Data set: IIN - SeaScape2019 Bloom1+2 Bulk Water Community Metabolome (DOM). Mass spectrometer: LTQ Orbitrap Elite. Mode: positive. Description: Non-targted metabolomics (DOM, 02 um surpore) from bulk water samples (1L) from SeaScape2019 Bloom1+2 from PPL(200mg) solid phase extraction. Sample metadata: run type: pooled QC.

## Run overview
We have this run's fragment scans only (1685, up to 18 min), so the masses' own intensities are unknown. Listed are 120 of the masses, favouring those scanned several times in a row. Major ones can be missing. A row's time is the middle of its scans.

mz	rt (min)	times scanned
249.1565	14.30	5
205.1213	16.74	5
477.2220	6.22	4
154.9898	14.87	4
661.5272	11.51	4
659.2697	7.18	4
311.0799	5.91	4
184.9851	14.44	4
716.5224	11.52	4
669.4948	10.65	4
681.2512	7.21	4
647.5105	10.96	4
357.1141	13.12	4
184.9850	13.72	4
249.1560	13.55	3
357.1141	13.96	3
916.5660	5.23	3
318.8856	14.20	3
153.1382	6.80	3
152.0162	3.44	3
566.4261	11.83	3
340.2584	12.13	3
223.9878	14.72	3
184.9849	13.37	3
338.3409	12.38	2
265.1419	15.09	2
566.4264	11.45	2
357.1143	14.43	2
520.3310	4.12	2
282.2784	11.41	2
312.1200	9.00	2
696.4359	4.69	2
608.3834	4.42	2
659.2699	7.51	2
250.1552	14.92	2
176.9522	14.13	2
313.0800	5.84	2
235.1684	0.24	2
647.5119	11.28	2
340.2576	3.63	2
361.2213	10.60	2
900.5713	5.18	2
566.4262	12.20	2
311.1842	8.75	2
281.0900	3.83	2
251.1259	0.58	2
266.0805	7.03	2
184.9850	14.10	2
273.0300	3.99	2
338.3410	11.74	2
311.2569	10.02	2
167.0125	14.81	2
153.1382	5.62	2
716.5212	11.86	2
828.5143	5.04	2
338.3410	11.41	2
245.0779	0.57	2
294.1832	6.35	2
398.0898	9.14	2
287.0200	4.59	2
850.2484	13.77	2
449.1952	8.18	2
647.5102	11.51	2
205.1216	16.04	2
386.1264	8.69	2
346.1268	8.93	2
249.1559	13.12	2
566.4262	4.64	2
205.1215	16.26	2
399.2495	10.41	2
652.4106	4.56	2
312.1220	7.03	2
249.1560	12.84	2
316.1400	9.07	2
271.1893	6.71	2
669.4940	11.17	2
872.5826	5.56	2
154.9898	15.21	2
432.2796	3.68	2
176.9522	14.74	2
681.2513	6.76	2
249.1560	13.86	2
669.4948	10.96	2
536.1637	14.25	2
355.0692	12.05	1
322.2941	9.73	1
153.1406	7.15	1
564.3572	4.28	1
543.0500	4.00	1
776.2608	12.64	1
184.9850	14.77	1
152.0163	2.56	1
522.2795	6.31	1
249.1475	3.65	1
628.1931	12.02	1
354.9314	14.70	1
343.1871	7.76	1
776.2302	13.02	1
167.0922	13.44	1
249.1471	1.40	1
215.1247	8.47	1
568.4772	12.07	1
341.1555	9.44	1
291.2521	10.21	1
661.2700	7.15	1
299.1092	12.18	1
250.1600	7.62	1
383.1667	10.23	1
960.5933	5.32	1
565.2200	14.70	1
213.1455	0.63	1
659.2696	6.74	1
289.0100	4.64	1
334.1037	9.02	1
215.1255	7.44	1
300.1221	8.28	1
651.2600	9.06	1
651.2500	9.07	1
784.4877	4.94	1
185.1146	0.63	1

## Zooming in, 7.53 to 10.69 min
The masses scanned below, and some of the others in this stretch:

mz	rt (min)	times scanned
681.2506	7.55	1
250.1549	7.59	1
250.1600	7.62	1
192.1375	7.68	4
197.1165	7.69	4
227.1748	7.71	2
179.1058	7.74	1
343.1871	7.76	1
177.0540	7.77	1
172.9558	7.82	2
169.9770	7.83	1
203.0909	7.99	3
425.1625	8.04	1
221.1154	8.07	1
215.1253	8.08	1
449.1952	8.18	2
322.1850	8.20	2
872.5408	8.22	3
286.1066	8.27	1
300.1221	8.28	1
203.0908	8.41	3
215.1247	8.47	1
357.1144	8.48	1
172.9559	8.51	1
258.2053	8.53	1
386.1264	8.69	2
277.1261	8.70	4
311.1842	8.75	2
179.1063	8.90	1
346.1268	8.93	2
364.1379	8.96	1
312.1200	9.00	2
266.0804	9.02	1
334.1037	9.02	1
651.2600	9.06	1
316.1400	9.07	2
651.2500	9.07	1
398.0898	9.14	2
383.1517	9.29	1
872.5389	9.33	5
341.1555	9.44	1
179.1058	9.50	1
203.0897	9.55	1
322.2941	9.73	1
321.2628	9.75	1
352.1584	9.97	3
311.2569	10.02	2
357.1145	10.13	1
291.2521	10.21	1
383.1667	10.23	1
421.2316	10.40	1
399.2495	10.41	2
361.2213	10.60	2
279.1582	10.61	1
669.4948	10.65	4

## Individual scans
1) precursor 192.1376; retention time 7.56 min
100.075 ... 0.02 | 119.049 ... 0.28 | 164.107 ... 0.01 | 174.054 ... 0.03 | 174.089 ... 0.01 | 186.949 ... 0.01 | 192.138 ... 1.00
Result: Composition C12H18NO+; not identified further. Estimated probability 1.00. Likely class: Benzene and substituted derivatives.
Annotated peaks: 100.075: C5H10NO+ (C7H8 lost); 119.049: C8H7O+ (C4H11N lost); 192.138: C12H18NO+ (precursor)

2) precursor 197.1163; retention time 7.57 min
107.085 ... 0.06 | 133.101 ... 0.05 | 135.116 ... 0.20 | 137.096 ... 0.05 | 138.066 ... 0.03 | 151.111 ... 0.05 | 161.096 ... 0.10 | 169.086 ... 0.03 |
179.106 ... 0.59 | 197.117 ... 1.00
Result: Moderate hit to Loliolide, CC1(C)CC(O)CC2(C)OC(=O)C=C12; C11H16O3 as [M+H]+. The formula is firmer than the structure. Class: Organoheterocyclic compounds / Benzofurans.
Annotated peaks: 107.085: C8H11+ (C3H6O3 lost); 133.101: C10H13+ (CH2O2 + H2O lost); 135.116: C10H15+ (CH2O3 lost); 137.096: C9H13O+ (C2H4O2 lost); 151.111: C10H15O+ (CH2O2 lost); 161.096: C11H13O+ (2 H2O lost); 179.106: C11H15O2+ (H2O lost); 197.117: C11H17O3+ (precursor)

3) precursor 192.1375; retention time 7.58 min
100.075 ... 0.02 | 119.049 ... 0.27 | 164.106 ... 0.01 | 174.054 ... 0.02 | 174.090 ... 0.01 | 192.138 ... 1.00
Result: Composition C12H18NO+; not identified further. Estimated probability 1.00. Likely class: Benzene and substituted derivatives.
Annotated peaks: 100.075: C5H10NO+ (C7H8 lost); 119.049: C8H7O+ (C4H11N lost); 164.106: C10H14NO+ (C2H4 lost); 192.138: C12H18NO+ (precursor)

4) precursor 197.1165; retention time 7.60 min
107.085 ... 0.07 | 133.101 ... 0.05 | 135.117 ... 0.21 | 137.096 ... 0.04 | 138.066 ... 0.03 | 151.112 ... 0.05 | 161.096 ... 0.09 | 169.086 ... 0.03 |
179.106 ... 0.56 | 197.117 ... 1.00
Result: [M+H]+, C11H16O3, CC1(C)CC(O)CC2(C)OC(=O)C=C12, Loliolide [level 2]. Belongs to Benzofurans.
Annotated peaks: 107.085: C8H11+ (C3H6O3 lost); 133.101: C10H13+ (CH2O2 + H2O lost); 135.117: C10H15+ (CH2O3 lost); 137.096: C9H13O+ (C2H4O2 lost); 151.112: C10H15O+ (CH2O2 lost); 161.096: C11H13O+ (2 H2O lost); 179.106: C11H15O2+ (H2O lost); 197.117: C11H17O3+ (precursor)

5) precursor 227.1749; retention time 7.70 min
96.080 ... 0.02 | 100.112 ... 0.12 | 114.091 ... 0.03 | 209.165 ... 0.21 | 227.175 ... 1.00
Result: C12H23N2O2+; most likely C12H22N2O2 as [M+H]+. No structure assigned. Estimated probability 0.93.
Ranked candidates for C12H22N2O2 [M+H]+: 0.41 1,8-diazacyclotetradeca-7,14-diene-7,14-diol, OC1=NCCCCCC(O)=NCCCCC1; 0.11 1,8-diazacyclotetradecane-2,7-dione, O=C1CCCCC(=O)NCCCCCCN1; 0.06 6-(3,4,5,6-tetrahydro-2H-azepin-7-ylamino)hexanoic acid, O=C(O)CCCCCNC1=NCCCCC1; 0.42 something else
Annotated peaks: 96.080: C6H10N+; 100.112: C6H14N+; 114.091: C6H12NO+; 209.165: C12H21N2O+ (H2O lost); 227.175: C12H23N2O2+ (precursor)

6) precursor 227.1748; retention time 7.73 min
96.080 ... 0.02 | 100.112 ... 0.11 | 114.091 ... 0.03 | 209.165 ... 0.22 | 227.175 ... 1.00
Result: C12H23N2O2+; most likely C12H22N2O2 as [M+H]+. No structure assigned. Estimated probability 0.93.
Ranked candidates for C12H22N2O2 [M+H]+: 0.41 1,8-diazacyclotetradeca-7,14-diene-7,14-diol, OC1=NCCCCCC(O)=NCCCCC1; 0.11 1,8-diazacyclotetradecane-2,7-dione, O=C1CCCCC(=O)NCCCCCCN1; 0.06 6-(3,4,5,6-tetrahydro-2H-azepin-7-ylamino)hexanoic acid, O=C(O)CCCCCNC1=NCCCCC1; 0.42 something else
Annotated peaks: 96.080: C6H10N+; 100.112: C6H14N+; 114.091: C6H12NO+; 209.165: C12H21N2O+ (H2O lost); 227.175: C12H23N2O2+ (precursor)

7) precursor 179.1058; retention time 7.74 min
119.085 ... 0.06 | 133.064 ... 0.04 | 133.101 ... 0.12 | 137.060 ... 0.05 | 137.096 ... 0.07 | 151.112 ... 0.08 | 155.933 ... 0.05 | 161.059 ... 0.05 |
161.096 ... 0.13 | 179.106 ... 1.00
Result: Composition C11H15O2+; not identified further. Possibly formed in the source. Estimated probability 1.00.
Annotated peaks: 119.085: C9H11+ (C2H4O2 lost); 133.064: C9H9O+ (C2H6O lost); 133.101: C10H13+ (CH2O2 lost); 137.060: C8H9O2+ (C3H6 lost); 137.096: C9H13O+ (C2H2O lost); 151.112: C10H15O+ (CO lost); 161.096: C11H13O+ (H2O lost); 179.106: C11H15O2+ (precursor)

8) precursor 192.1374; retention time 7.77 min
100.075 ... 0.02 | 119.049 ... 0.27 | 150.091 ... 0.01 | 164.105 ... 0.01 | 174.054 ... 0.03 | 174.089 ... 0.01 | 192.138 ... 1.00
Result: Composition C12H18NO+; not identified further. Estimated probability 1.00. Likely class: Benzene and substituted derivatives.
Annotated peaks: 100.075: C5H10NO+ (C7H8 lost); 119.049: C8H7O+ (C4H11N lost); 192.138: C12H18NO+ (precursor)

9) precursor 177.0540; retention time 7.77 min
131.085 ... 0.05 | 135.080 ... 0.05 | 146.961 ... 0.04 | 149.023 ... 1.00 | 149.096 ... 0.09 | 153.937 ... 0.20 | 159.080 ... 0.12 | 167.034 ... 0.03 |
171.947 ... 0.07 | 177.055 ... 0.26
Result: Tentative composition C10H9O3+. Estimated probability 0.57.
Ranked candidates for C10H10O4 [M+H-H2O]+: 0.12 Monoethyl phthalate, CCOC(=O)c1ccccc1C(=O)O; 0.88 something else
Annotated peaks: 149.023: C8H5O3+ (C2H4 lost); 177.055: C10H9O3+ (precursor)

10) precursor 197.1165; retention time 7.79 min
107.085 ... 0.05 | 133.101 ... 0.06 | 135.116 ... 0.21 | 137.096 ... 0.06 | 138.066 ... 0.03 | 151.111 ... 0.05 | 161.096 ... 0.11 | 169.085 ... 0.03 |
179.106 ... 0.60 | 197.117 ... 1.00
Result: Putatively Loliolide (C11H16O3, [M+H]+): CC1(C)CC(O)CC2(C)OC(=O)C=C12. (Organoheterocyclic compounds / Benzofurans).
Annotated peaks: 107.085: C8H11+ (C3H6O3 lost); 133.101: C10H13+ (CH2O2 + H2O lost); 135.116: C10H15+ (CH2O3 lost); 137.096: C9H13O+ (C2H4O2 lost); 151.111: C10H15O+ (CH2O2 lost); 161.096: C11H13O+ (2 H2O lost); 179.106: C11H15O2+ (H2O lost); 197.117: C11H17O3+ (precursor)

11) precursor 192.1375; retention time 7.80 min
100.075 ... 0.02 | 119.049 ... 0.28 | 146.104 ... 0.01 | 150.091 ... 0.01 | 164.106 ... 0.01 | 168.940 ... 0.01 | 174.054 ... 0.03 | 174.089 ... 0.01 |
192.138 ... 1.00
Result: Composition C12H18NO+; not identified further. Estimated probability 1.00. Likely class: Benzene and substituted derivatives.
Annotated peaks: 100.075: C5H10NO+ (C7H8 lost); 119.049: C8H7O+ (C4H11N lost); 164.106: C10H14NO+ (C2H4 lost); 192.138: C12H18NO+ (precursor)

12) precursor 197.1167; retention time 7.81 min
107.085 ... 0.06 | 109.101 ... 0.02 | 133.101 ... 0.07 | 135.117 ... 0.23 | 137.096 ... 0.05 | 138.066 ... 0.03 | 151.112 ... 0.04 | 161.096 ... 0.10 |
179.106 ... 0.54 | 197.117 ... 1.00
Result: C11H16O3, [M+H]+: Loliolide or an isomer (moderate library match). C1(=O)C=C2C(C)(C)CC(O)CC2(C)O1. (Organoheterocyclic compounds > Benzofurans).
Annotated peaks: 107.085: C8H11+ (C3H6O3 lost); 109.101: C8H13+ (C3H4O3 lost); 133.101: C10H13+ (CH2O2 + H2O lost); 135.117: C10H15+ (CH2O3 lost); 137.096: C9H13O+ (C2H4O2 lost); 151.112: C10H15O+ (CH2O2 lost); 161.096: C11H13O+ (2 H2O lost); 179.106: C11H15O2+ (H2O lost); 197.117: C11H17O3+ (precursor)

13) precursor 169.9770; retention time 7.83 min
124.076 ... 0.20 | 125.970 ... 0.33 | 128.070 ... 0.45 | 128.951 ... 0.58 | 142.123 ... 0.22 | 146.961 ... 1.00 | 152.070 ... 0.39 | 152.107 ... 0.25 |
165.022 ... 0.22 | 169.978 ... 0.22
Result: No confident formula. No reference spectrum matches.

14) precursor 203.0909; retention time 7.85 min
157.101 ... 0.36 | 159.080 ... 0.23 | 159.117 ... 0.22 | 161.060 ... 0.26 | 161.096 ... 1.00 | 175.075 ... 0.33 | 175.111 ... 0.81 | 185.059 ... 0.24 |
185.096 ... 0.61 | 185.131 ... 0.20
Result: No confident formula. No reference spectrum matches.

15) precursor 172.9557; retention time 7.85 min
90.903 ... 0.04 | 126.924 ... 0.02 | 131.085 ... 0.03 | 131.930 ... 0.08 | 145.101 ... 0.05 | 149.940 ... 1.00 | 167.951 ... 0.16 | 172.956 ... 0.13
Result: Likely inorganic or metal-containing ion. Estimated probability 0.80.

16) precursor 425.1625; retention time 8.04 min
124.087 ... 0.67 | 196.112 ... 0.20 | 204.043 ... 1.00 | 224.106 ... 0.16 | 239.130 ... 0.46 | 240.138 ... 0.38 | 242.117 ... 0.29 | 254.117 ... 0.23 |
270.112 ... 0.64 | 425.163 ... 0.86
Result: Tentative formulas, best first: C22H25N4O3S+ 0.19. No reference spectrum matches.

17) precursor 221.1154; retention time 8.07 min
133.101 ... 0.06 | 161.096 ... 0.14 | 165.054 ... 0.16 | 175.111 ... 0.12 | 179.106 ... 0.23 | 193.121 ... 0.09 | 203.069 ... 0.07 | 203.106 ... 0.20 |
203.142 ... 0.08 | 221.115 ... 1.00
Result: Mass differences fit H2O to 203.106, C2H2O to 179.106, C4H8 to 165.054, C2H4O2 to 161.096. Tentative formulas, best first: C13H17O3+ 0.90. Assuming C13H17O3+: fragment formulas: 203.106 C13H15O2+, 193.121 C12H17O2+, 179.106 C11H15O2+, 175.111 C12H15O+, 165.054 C9H9O3+, 161.096 C11H13O+, 133.101 C10H13+. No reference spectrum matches. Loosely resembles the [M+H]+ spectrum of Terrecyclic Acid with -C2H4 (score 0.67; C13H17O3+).

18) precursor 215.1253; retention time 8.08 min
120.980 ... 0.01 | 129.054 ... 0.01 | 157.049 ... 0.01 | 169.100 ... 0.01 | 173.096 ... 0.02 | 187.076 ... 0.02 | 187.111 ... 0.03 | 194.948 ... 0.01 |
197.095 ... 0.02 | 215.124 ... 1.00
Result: No confident formula. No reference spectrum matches.

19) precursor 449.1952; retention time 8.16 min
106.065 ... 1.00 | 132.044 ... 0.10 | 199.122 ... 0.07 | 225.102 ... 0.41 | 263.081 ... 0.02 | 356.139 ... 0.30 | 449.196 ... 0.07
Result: Tentative composition C28H25N4O2+. Estimated probability 0.80.
Ranked candidates for C28H24N4O2 [M+H]+: 0.12 Nc1ccc(Cc2ccc(NC(=O)Nc3ccc(Cc4ccc(N=C=O)cc4)cc3)cc2)cc1; 0.04 O=C1Nc2ccc(cc2)Cc2ccc(cc2)NC(=O)Nc2ccc(cc2)Cc2ccc(cc2)N1 (in silico); 0.84 something else
Annotated peaks: 106.065: C7H8N+; 132.044: C8H6NO+; 199.122: C13H15N2+; 225.102: C14H13N2O+; 356.139: C22H18N3O2+ (C6H7N lost); 449.196: C28H25N4O2+ (precursor)

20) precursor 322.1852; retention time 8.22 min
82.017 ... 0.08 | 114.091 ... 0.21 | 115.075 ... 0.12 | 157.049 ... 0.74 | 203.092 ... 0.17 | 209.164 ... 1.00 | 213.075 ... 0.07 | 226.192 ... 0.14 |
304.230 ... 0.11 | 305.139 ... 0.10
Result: Tentative composition C14H28NO7+. The call may need more than this one scan.

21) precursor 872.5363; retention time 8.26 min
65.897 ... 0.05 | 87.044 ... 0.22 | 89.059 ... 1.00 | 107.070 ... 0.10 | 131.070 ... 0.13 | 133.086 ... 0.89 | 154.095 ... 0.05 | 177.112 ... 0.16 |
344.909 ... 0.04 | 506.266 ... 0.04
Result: [M+NH4]+ of C38H78O20, probably OCCOCCOCCOCCOCCOCCOCCOCCOCCOCCOCCOCCOCCOCCOCCOCCOCCOCCOCCO. Estimated probability 0.71. Likely class: Organooxygen compounds.
Ranked candidates for C38H78O20 [M+NH4]+: 0.71 OCCOCCOCCOCCOCCOCCOCCOCCOCCOCCOCCOCCOCCOCCOCCOCCOCCOCCOCCO; 0.29 something else
Annotated peaks: 87.044: C4H7O2+; 89.059: C4H9O2+ (piece *CCOCCO); 107.070: C4H11O3+ (piece *OCCOCCO); 131.070: C6H11O3+; 133.086: C6H13O3+ (piece *CCOCCOCCO); 177.112: C8H17O4+ (piece *CCOCCOCCOCCO)

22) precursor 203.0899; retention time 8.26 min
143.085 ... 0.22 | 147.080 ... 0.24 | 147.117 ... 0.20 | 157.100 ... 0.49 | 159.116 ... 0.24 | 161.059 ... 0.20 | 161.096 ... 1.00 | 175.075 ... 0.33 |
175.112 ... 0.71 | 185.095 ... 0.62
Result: Low-mass fragments fit 157.100 C12H13+, 143.085 C11H11+. No confident formula. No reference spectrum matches.

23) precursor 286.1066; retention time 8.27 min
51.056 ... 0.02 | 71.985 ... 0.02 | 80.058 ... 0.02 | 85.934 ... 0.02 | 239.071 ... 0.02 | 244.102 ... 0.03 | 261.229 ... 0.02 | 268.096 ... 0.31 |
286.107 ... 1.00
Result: C16H16NO4+; most likely C16H15NO4 as [M+H]+. No structure assigned. Estimated probability 0.96.
Ranked candidates for C16H15NO4 [M+H]+: 0.46 Coumarin 343, O=C(O)c1cc2cc3c4c(c2oc1=O)CCCN4CCC3; 0.03 O=C1C=CC2(O)C3Cc4ccc(O)c5c4C2(CCN3)C1O5; 0.51 something else
Annotated peaks: 239.071: C15H11O3+ (CH5NO lost); 268.096: C16H14NO3+ (H2O lost); 286.107: C16H16NO4+ (precursor)

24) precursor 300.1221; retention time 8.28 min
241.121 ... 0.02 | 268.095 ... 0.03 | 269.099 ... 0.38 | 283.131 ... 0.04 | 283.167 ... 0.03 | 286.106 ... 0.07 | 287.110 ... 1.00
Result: Tentative composition C17H18NO4+. Some main peaks are unassigned, so the spectrum may be mixed.

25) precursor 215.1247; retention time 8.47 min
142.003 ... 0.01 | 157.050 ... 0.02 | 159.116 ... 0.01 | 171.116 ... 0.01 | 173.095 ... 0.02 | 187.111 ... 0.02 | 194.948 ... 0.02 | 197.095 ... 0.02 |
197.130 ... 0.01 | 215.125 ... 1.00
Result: No confident formula. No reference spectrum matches.

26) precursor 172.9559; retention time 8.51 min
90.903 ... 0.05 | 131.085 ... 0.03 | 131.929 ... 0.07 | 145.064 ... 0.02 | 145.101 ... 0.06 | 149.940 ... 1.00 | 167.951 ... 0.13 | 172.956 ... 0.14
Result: Likely inorganic or metal-containing ion. Estimated probability 0.80.

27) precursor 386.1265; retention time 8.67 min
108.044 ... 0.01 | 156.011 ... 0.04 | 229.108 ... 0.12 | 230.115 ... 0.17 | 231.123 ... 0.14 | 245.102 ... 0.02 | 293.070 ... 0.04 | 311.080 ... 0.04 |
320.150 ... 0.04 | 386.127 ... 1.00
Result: C18H20N5O3S+; most likely C18H19N5O3S as [M+H]+. No structure assigned. Estimated probability 0.98. Likely class: Benzene and substituted derivatives.
Ranked candidates for C18H19N5O3S [M+H]+: 0.11 Nc1ccc(S(=O)(=O)Nc2nc3ccccc3nc2N2CCOCC2)cc1; 0.89 something else
Annotated peaks: 108.044: C6H6NO+; 156.011: C6H6NO2S+; 229.108: C12H13N4O+; 230.115: C12H14N4O+•; 231.123: C12H15N4O+; 245.102: C12H13N4O2+; 293.070: C12H13N4O3S+ (C6H7N lost); 320.150: C18H18N5O+ (H2O2S lost); 386.127: C18H20N5O3S+ (precursor)

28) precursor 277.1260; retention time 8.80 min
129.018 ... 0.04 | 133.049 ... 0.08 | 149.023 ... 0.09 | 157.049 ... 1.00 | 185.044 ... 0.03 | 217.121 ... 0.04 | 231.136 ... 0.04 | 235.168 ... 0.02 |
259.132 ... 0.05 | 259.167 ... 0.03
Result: [M+H]+ of C12H20O7; probably Triethyl citrate, CCOC(=O)CC(O)(CC(=O)OCC)C(=O)OCC or a near isomer. Estimated probability 0.78. Likely class: Carboxylic acids and derivatives.
Ranked candidates for C12H20O7 [M+H]+: 0.45 Triethyl citrate, CCOC(=O)CC(O)(CC(=O)OCC)C(=O)OCC; 0.55 something else
Annotated peaks: 129.018: C5H5O4+; 133.049: C5H9O4+; 149.023: C8H5O3+; 157.049: C7H9O4+

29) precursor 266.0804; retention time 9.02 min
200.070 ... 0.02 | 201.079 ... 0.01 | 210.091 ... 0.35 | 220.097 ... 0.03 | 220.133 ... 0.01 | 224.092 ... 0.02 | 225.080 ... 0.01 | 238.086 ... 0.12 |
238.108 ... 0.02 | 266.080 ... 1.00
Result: Mass differences fit CO to 238.086. Tentative formulas, best first: C16H12NO3+ 0.79. The first would be C16H11NO3 as [M+H]+. Assuming C16H12NO3+: assigned product ions: 238.086 C15H12NO2+, 210.091 C14H12NO+, 200.070 C12H10NO2+. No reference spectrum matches.

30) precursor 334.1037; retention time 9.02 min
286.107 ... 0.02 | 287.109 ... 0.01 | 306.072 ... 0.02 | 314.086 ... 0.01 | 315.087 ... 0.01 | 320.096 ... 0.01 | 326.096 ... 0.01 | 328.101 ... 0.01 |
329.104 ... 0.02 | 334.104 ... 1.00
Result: Composition C18H17NNaO4+; not identified further. This ion alone may not settle the call.

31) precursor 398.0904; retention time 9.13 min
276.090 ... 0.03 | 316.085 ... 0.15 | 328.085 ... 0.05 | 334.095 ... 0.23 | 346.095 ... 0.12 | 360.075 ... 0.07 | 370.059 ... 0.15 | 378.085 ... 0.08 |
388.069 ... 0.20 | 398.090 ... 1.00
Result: Mass differences fit HF to 378.085, C2H4 to 370.059. No confident formula. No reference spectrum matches.

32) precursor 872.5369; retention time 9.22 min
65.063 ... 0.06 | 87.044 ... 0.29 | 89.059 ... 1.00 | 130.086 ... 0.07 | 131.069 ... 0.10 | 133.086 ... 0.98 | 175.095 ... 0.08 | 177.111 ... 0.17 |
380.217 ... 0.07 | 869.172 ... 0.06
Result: [M+NH4]+ of C38H78O20, probably OCCOCCOCCOCCOCCOCCOCCOCCOCCOCCOCCOCCOCCOCCOCCOCCOCCOCCOCCO. Estimated probability 0.71. Likely class: Organooxygen compounds.
Ranked candidates for C38H78O20 [M+NH4]+: 0.71 OCCOCCOCCOCCOCCOCCOCCOCCOCCOCCOCCOCCOCCOCCOCCOCCOCCOCCOCCO; 0.29 something else
Annotated peaks: 87.044: C4H7O2+; 89.059: C4H9O2+ (piece *CCOCCO); 131.069: C6H11O3+; 133.086: C6H13O3+ (piece *CCOCCOCCO); 175.095: C8H15O4+; 177.111: C8H17O4+ (piece *CCOCCOCCOCCO)

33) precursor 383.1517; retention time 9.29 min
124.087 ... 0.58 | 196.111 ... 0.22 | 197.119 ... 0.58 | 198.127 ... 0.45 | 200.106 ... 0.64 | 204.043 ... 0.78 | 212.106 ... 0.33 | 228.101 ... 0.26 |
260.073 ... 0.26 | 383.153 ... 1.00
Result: C20H23N4O2S+; most likely C20H22N4O2S as [M+H]+. No structure assigned. Estimated probability 0.75. Likely class: Benzene and substituted derivatives.
Annotated peaks: 124.087: C6H10N3+; 197.119: C14H15N+•; 198.127: C14H16N+; 200.106: C13H14NO+; 212.106: C14H14NO+; 228.101: C14H14NO2+; 260.073: C14H14NO2S+; 383.153: C20H23N4O2S+ (precursor)

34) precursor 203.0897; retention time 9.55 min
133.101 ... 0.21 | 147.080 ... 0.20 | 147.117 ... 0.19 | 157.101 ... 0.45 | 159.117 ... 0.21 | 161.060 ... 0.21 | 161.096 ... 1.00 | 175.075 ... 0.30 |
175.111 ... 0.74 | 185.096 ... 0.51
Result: Low-mass fragments fit 157.101 C12H13+, 133.101 C10H13+. No confident formula. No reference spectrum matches.

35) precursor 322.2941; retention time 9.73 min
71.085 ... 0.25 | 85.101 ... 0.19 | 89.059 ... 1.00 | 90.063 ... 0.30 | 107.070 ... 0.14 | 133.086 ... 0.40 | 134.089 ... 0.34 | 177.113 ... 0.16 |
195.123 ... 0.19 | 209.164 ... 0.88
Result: Tentative composition C17H40NO4+. The call may need more than this one scan. Estimated probability 0.64.
Ranked candidates for C17H36O4 [M+NH4]+: 0.22 2-[2-(2-undecoxyethoxy)ethoxy]ethanol, CCCCCCCCCCCOCCOCCOCCO; 0.06 2-[2-[2-(8-methyldecoxy)ethoxy]ethoxy]ethanol, CCC(C)CCCCCCCOCCOCCOCCO; 0.05 2-[2-[2-(9-methyldecoxy)ethoxy]ethoxy]ethanol, CC(C)CCCCCCCCOCCOCCOCCO; 0.03 2-[2-[2-(4-methyldecoxy)ethoxy]ethoxy]ethanol, CCCCCCC(C)CCCOCCOCCOCCO; 0.03 2-[2-[2-(3-methyldecoxy)ethoxy]ethoxy]ethanol, CCCCCCCC(C)CCOCCOCCOCCO; 0.61 something else
Annotated peaks: 71.085: C5H11+; 85.101: C6H13+; 107.070: C4H11O3+

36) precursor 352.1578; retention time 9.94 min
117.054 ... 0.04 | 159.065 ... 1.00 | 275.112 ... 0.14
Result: Tentatively [2-acetyloxy-3-(2,3-diacetyloxypropoxy)propyl] acetate, CC(=O)OCC(COCC(COC(C)=O)OC(C)=O)OC(C)=O or a related isomer (C14H22O9, [M+NH4]+). Estimated probability 0.51.
Ranked candidates for C14H22O9 [M+NH4]+: 0.27 [2-acetyloxy-3-(2,3-diacetyloxypropoxy)propyl] acetate, CC(=O)OCC(COCC(COC(C)=O)OC(C)=O)OC(C)=O; 0.13 CC(=O)OCC(COC(C)=O)OC(COC(C)=O)COC(C)=O; 0.09 CC(=O)OCC(COC(C)=O)OCC(COC(C)=O)OC(C)=O; 0.51 something else
Annotated peaks: 159.065: C7H11O4+; 275.112: C12H19O7+ (C2H7NO2 lost)

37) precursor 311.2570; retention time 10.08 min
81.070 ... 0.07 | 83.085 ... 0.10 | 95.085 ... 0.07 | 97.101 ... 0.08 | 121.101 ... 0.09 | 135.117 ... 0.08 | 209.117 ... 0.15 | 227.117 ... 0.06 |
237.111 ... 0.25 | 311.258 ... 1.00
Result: Composition C19H35O3+; not identified further. Estimated probability 0.99.
Annotated peaks: 81.070: C6H9+; 83.085: C6H11+; 95.085: C7H11+; 97.101: C7H13+; 121.101: C9H13+; 135.117: C10H15+; 311.258: C19H35O3+ (precursor)

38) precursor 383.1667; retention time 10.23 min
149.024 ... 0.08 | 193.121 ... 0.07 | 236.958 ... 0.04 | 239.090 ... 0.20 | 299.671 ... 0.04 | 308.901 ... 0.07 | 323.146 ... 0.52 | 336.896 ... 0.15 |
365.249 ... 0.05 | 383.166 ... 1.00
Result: Mass differences fit C2H4O2 to 323.146. Tentative formulas, best first: C23H27O3S+ 0.12. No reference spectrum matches.

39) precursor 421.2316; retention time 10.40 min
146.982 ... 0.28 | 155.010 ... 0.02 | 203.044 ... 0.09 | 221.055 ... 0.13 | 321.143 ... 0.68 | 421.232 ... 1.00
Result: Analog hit: a known compound | CCCCOCCOP(=O)(OCCOCCCC)OCCOCCC(C)O | [M+Na]+ | delta -15.9949 | -O. 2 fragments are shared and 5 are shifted. Formula C18H39O7P, [M+Na]+. The link is tentative.
Annotated peaks: 146.982: C2H5NaO4P+; 203.044: C6H13NaO4P+; 221.055: C6H15NaO5P+; 321.143: C12H27NaO6P+; 421.232: C18H39NaO7P+ (precursor)

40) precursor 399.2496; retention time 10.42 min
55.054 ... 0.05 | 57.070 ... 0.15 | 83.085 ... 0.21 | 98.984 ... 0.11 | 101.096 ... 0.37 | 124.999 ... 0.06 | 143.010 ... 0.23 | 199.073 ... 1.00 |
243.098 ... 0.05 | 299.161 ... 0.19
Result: Appears at about the same time as scan 39, and together they fit one molecule, C18H39O7P, as [M+Na]+ there and [M+H]+ here. [M+H]+, C18H39O7P, CCCCOCCOP(=O)(OCCOCCCC)OCCOCCCC, Tri(butoxyethyl)phosphate [level 2]. Belongs to Organic acids and derivatives > Organic phosphoric acids and derivatives.
Annotated peaks: 57.070: C4H9+; 83.085: C6H11+; 98.984: H4O4P+; 101.096: C6H13O+; 124.999: C2H6O4P+; 143.010: C2H8O5P+; 199.073: C6H16O5P+; 243.098: C8H20O6P+; 299.161: C12H28O6P+

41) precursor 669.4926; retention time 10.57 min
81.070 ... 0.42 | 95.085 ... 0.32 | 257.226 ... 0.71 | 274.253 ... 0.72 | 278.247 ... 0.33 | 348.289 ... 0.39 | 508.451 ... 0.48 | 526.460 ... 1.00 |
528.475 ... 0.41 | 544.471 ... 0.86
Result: Tentatively the lipid PE-Cer 35:4;O2 (C37H69N2O6P, [M+H]+). Estimated probability 0.53.
Annotated peaks: 81.070: C6H9+; 95.085: C7H11+; 257.226: C19H29+; 274.253: C19H32N+; 278.247: C18H32NO+; 348.289: C22H38NO2+; 526.460: C35H60NO2+; 528.475: C35H62NO2+; 544.471: C35H62NO3+

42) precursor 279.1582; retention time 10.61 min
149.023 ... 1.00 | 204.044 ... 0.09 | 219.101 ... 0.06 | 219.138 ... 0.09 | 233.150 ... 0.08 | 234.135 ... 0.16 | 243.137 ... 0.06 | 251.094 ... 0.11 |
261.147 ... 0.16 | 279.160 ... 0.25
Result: C16H23O4+; most likely C16H22O4 as [M+H]+. No structure assigned. Estimated probability 0.95. Likely class: Benzene and substituted derivatives.
Ranked candidates for C16H22O4 [M+H]+: 0.26 Dibutyl phthalate, CCCCOC(=O)c1ccccc1C(=O)OCCCC; 0.74 something else
Annotated peaks: 149.023: C8H5O3+; 219.101: C13H15O3+ (C3H8O lost); 219.138: C14H19O2+ (C2H4O2 lost); 243.137: C16H19O2+ (2 H2O lost); 261.147: C16H21O3+ (H2O lost); 279.160: C16H23O4+ (precursor)

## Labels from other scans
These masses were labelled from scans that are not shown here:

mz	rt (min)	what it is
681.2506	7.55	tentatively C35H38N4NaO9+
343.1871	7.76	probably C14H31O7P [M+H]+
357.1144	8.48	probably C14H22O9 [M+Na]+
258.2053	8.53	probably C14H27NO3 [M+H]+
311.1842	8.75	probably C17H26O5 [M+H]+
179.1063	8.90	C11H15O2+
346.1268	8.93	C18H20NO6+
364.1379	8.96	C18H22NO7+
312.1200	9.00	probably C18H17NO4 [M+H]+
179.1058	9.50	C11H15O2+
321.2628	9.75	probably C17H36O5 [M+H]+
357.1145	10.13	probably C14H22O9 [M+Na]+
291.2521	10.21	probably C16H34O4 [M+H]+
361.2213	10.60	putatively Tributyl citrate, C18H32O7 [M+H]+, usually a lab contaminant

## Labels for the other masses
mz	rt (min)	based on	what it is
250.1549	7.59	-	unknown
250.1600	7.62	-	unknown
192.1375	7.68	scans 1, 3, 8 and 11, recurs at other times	C12H18NO+ (perhaps background, or a peak's tail)
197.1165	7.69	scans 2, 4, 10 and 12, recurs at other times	putatively Loliolide, C11H16O3 [M+H]+ (perhaps background, or a peak's tail)
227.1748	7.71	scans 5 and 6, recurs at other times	probably C12H22N2O2 [M+H]+ (perhaps background, or a peak's tail)
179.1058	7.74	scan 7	C11H15O2+
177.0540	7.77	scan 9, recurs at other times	tentatively C10H9O3+ (perhaps background, or a peak's tail)
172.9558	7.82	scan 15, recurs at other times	probably an inorganic or metal-containing ion (perhaps background, or a peak's tail)
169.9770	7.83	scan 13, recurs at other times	unknown (perhaps background, or a peak's tail)
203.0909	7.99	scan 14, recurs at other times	unknown (perhaps background, or a peak's tail)
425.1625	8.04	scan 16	unknown
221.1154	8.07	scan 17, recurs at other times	unknown (perhaps background, or a peak's tail)
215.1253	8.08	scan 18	unknown
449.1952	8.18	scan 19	tentatively C28H25N4O2+
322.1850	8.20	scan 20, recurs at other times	tentatively C14H28NO7+ (perhaps background, or a peak's tail)
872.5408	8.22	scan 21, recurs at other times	likely OCCOCCOCCOCCOCCOCCOCCOCCOCCOCCOCCOCCOCCOCCOCCOCCOCCOCCOCCO, C38H78O20 [M+NH4]+, usually a lab contaminant (perhaps background, or a peak's tail)
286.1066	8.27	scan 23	probably C16H15NO4 [M+H]+
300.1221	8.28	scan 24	tentatively C17H18NO4+ (the spectrum may be mixed)
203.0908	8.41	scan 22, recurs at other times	unknown (perhaps background, or a peak's tail)
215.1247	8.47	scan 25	unknown
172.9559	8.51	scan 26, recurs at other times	probably an inorganic or metal-containing ion (perhaps background, or a peak's tail)
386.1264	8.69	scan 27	probably C18H19N5O3S [M+H]+
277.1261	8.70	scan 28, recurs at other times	likely Triethyl citrate or an isomer, C12H20O7 [M+H]+, usually a lab contaminant (perhaps background, or a peak's tail)
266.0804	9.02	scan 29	unknown
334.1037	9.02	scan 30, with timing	probably [M+Na]+ of the molecule that gives 312.1200 (C18H17NO4)
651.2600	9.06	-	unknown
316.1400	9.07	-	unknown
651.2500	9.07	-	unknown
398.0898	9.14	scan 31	unknown
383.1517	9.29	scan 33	probably C20H22N4O2S [M+H]+
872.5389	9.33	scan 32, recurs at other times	likely OCCOCCOCCOCCOCCOCCOCCOCCOCCOCCOCCOCCOCCOCCOCCOCCOCCOCCOCCO, C38H78O20 [M+NH4]+, usually a lab contaminant (perhaps background, or a peak's tail)
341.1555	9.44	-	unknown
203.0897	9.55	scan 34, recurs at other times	unknown (perhaps background, or a peak's tail)
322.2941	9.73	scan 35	tentatively C17H40NO4+
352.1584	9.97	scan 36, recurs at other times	tentatively [2-acetyloxy-3-(2,3-diacetyloxypropoxy)propyl] acetate or an isomer, C14H22O9 [M+NH4]+ (perhaps background, or a peak's tail)
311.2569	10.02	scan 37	C19H35O3+
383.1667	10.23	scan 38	unknown
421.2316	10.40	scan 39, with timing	probably [M+Na]+ of the molecule that gives 399.2495 (putatively Tri(butoxyethyl)phosphate), usually a lab contaminant
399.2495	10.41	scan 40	putatively Tri(butoxyethyl)phosphate, C18H39O7P [M+H]+, usually a lab contaminant
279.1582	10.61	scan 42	probably C16H22O4 [M+H]+
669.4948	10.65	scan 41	tentatively PE-Cer 35:4;O2, C37H69N2O6P [M+H]+

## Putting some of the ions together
- At 9.00 min, 2 masses probably come from one molecule, C18H17NO4: 312.1200 [M+H]+ and 334.1037 [M+Na]+.
- At 10.41 min, 2 masses probably come from one molecule, putatively Tri(butoxyethyl)phosphate (C18H39O7P), usually a lab contaminant: 399.2495 [M+H]+ and 421.2316 [M+Na]+.